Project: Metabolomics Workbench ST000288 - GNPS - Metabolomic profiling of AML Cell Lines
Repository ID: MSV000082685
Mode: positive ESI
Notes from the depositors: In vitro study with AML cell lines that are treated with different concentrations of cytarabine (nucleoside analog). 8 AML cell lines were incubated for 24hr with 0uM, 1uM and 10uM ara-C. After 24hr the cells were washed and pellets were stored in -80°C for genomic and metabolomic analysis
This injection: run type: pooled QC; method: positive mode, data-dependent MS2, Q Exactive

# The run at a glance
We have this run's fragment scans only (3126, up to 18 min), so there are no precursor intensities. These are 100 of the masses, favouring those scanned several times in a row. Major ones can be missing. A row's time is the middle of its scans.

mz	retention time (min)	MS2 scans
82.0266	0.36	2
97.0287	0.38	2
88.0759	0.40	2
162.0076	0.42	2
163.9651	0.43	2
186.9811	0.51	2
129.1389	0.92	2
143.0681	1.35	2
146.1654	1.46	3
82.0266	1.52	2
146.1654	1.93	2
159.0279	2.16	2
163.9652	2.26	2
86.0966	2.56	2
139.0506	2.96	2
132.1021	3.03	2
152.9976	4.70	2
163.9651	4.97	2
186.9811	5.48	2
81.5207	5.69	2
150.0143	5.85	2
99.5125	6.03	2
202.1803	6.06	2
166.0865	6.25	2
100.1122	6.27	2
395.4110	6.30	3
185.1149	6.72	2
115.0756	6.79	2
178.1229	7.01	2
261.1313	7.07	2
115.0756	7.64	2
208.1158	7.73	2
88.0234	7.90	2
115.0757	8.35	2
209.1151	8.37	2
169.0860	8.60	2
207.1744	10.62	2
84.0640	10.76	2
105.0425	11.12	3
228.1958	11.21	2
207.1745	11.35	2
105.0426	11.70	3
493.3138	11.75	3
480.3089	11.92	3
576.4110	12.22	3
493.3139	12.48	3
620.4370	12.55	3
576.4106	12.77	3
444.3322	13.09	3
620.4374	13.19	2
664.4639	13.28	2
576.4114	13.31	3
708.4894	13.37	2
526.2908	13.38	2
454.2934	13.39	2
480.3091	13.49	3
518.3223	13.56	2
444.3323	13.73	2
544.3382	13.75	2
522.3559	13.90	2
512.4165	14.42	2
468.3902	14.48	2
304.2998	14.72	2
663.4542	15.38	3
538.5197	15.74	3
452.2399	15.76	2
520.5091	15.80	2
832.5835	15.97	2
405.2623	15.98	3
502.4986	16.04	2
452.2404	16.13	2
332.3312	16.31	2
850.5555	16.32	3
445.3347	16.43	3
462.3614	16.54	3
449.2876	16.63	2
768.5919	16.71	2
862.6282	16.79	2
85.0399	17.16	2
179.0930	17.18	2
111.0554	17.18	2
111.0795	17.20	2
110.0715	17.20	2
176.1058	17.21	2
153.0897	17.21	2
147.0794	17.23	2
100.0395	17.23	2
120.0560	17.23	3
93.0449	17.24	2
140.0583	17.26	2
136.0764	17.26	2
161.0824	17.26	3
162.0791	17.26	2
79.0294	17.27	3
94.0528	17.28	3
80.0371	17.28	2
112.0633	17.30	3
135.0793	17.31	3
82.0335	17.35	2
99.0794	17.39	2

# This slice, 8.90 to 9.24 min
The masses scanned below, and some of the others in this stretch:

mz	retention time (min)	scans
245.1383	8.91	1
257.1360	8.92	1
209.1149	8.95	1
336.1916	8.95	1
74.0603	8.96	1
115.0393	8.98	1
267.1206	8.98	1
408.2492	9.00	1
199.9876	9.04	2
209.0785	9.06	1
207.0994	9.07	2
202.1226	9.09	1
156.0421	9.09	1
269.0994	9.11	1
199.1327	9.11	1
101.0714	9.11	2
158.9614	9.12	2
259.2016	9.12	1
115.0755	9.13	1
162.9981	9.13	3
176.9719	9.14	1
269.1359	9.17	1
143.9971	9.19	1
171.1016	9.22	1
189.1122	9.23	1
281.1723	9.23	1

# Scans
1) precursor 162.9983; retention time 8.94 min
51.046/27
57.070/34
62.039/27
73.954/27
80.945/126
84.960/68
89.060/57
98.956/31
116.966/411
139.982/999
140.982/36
Reads as inorganic or metal-containing ion.

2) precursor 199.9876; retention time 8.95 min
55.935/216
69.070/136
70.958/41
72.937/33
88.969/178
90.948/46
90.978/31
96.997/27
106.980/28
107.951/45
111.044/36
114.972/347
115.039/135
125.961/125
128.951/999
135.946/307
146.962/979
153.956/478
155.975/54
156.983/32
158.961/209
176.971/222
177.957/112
Reads as inorganic or metal-containing ion.

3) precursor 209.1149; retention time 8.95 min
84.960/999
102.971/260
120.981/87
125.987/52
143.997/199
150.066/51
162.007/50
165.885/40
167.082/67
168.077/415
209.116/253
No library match. Formula: undetermined.

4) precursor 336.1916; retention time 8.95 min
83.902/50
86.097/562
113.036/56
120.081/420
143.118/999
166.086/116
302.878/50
Likely formula C17H25N3O4 ([M+H]+, ion C17H26N3O4+).
Assigned peaks:
- 166.086 C9H12NO2+
- 143.118 C7H15N2O+
- 120.081 C8H10N+
- 113.036 C4H5N2O2+
- 86.097 C5H12N+
Candidates for C17H25N3O4 [M+H]+, with the chance of each:
- 0.22 Gly-Ile-Phe, CCC(C)C(NC(=O)CN)C(=O)NC(Cc1ccccc1)C(=O)O
- 0.19 Gly-Leu-Phe, CC(C)CC(NC(=O)CN)C(=O)NC(Cc1ccccc1)C(=O)O
- 0.59 other

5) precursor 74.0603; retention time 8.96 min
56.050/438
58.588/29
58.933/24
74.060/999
Likely formula C3H7NO ([M+H]+, ion C3H8NO+). This scan alone may not settle the call.
Assigned peaks:
- 74.060 C3H8NO+ (precursor)
- 56.050 C3H6N+
Candidates for C3H7NO [M+H]+, with the chance of each:
- 0.37 Aminoacetone, CC(=O)CN
- 0.06 Acetone oxime, CC(C)=NO
- 0.03 N-Methylacetamide, CNC(C)=O
- 0.03 3-Aminopropanal, NCCC=O
- 0.51 other

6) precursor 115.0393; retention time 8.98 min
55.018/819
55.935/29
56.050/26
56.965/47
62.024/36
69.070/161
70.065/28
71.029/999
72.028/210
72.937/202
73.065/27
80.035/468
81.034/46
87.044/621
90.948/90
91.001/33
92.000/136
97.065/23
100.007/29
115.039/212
Ion formula C5H7O3+; adduct and structure open. Some main peaks are unassigned, so the spectrum may be mixed.

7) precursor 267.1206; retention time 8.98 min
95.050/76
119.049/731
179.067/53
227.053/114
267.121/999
Ion formula C12H20NaO5+; adduct and structure open. This ion alone may not settle the call.
Assigned peaks:
- 267.121 C12H20NaO5+ (precursor)
- 119.049 C8H7O+
- 95.050 C6H7O+

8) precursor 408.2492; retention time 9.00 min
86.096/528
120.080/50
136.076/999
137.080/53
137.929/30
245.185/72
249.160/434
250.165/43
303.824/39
[M+H]+ of C21H33N3O5; a weak lead is Tyr-Leu-Ile, CCC(C)C(NC(=O)C(CC(C)C)NC(=O)C(N)Cc1ccc(O)cc1)C(=O)O or something close to it.
Assigned peaks:
- 249.160 C14H21N2O2+
- 136.076 C8H10NO+
- 120.080 C8H10N+
- 86.096 C5H12N+
Candidates for C21H33N3O5 [M+H]+, with the chance of each:
- 0.04 Tyr-Leu-Leu, CC(C)CC(NC(=O)C(CC(C)C)NC(=O)C(N)Cc1ccc(O)cc1)C(=O)O
- 0.04 Tyr-Leu-Ile, CCC(C)C(NC(=O)C(CC(C)C)NC(=O)C(N)Cc1ccc(O)cc1)C(=O)O
- 0.03 Neurotensin 11-13, CCC(C)C(NC(=O)C(N)Cc1ccc(O)cc1)C(=O)NC(CC(C)C)C(=O)O
- 0.03 Leu-Tyr-Ile, CCC(C)C(NC(=O)C(Cc1ccc(O)cc1)NC(=O)C(N)CC(C)C)C(=O)O
- 0.86 other

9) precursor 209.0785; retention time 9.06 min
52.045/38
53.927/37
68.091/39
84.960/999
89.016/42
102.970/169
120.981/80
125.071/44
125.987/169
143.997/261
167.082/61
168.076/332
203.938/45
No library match. Formula: undetermined.

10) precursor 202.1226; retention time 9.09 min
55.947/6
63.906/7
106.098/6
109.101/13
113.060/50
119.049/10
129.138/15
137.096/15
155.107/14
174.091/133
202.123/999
Ion formula C13H16NO+; adduct and structure open.
Assigned peaks:
- 202.123 C13H16NO+ (precursor)
- 174.091 C11H12NO+
- 137.096 C9H13O+
- 119.049 C8H7O+
- 109.101 C8H13+
Candidates for C13H15NO [M+H]+, with the chance of each:
- 0.16 6-ethoxy-2,4-dimethylquinoline, CCOc1ccc2nc(C)cc(C)c2c1
- 0.08 3-ethoxy-1,8-dimethylisoquinoline, CCOc1cc2cccc(C)c2c(C)n1
- 0.04 2-ethoxy-4,8-dimethylquinoline, CCOc1cc(C)c2cccc(C)c2n1
- 0.72 other

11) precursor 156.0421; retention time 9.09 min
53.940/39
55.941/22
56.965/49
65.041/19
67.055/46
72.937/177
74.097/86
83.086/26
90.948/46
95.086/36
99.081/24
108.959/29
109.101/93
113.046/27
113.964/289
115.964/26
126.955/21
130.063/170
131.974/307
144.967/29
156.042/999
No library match. Formula: undetermined.

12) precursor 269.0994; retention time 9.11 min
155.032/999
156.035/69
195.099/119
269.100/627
Ion formula probably C11H18NaO6+.
Assigned peaks:
- 269.100 C11H18NaO6+ (precursor)
- 195.099 C9H16NaO3+
- 155.032 C5H8NaO4+

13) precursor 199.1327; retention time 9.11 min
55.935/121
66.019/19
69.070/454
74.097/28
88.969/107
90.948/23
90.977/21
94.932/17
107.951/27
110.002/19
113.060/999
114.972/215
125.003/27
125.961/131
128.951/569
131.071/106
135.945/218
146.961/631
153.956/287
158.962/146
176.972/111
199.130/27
Ion formula probably C11H19O3+. Some main peaks are unassigned, so the spectrum may be mixed.

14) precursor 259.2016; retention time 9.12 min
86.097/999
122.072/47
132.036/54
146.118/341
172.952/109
Likely formula C13H26N2O3 ([M+H]+, ion C13H27N2O3+).
Assigned peaks:
- 146.118 C7H16NO2+
- 86.097 C5H12N+

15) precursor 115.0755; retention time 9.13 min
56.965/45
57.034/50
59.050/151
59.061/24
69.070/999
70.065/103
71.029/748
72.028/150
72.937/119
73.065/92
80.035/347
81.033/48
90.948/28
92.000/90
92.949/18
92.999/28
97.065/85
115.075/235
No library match. Formula: undetermined. Mass differences fit CH2O2 to 69.070.

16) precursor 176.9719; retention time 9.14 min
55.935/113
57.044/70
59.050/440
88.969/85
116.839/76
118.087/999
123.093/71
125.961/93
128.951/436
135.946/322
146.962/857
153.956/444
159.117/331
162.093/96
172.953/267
Reads as inorganic or metal-containing ion.

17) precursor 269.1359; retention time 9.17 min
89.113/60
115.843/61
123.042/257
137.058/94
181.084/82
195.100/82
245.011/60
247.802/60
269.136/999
Ion formula probably C12H22NaO5+.
Assigned peaks:
- 269.136 C12H22NaO5+ (precursor)
- 195.100 C9H16NaO3+
- 181.084 C8H14NaO3+
- 137.058 C6H10NaO2+
- 123.042 C5H8NaO2+

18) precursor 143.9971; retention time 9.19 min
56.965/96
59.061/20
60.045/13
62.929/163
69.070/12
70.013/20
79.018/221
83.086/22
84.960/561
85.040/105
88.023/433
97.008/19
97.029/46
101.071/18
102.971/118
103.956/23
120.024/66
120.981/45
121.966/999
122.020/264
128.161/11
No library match. Formula: undetermined.

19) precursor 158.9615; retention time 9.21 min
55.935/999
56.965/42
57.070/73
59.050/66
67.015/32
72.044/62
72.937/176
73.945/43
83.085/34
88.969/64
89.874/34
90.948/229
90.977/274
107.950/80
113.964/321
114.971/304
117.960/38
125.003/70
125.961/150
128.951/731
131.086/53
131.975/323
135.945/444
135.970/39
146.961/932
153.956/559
Reads as salt cluster ion.

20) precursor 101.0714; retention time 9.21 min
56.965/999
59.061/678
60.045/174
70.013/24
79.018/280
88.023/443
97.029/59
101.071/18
Ion formula probably C4H9N2O+. This spectrum alone may not be enough to confirm it. Some main peaks are unassigned, so the spectrum may be mixed.

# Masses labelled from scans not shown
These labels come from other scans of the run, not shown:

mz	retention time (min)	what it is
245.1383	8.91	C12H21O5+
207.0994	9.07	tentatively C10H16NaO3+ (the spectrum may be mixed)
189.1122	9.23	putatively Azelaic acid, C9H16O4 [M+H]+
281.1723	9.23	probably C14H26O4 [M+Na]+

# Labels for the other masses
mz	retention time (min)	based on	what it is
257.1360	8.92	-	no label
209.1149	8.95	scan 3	no label
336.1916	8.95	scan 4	probably C17H25N3O4 [M+H]+
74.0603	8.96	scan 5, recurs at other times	probably C3H7NO [M+H]+ (perhaps background, or a peak's tail)
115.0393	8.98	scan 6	probably C5H7O3+ (the spectrum may be mixed)
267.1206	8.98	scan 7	probably C12H20NaO5+
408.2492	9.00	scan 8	tentatively Tyr-Leu-Ile or an isomer, C21H33N3O5 [M+H]+
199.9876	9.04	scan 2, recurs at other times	probably an inorganic or metal-containing ion (perhaps background, or a peak's tail)
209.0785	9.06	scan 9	no label
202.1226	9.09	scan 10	C13H16NO+
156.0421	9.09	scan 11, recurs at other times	no label (perhaps background, or a peak's tail)
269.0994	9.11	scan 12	tentatively C11H18NaO6+
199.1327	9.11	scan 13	tentatively C11H19O3+ (the spectrum may be mixed)
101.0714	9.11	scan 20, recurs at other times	tentatively C4H9N2O+ (the spectrum may be mixed) (perhaps background, or a peak's tail)
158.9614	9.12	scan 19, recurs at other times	probably a salt cluster ion (perhaps background, or a peak's tail)
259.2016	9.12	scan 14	probably C13H26N2O3 [M+H]+
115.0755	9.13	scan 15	no label
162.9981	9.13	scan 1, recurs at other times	probably an inorganic or metal-containing ion (perhaps background, or a peak's tail)
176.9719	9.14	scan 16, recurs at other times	probably an inorganic or metal-containing ion (perhaps background, or a peak's tail)
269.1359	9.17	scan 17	tentatively C12H22NaO5+
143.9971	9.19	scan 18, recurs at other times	no label (perhaps background, or a peak's tail)
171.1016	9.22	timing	probably [M+H-H2O]+ of the molecule that gives 189.1122 (putatively Azelaic acid)

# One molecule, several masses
- At 9.23 min, 2 masses probably come from one molecule, putatively Azelaic acid (C9H16O4): 189.1122 [M+H]+ and 171.1016 [M+H-H2O]+.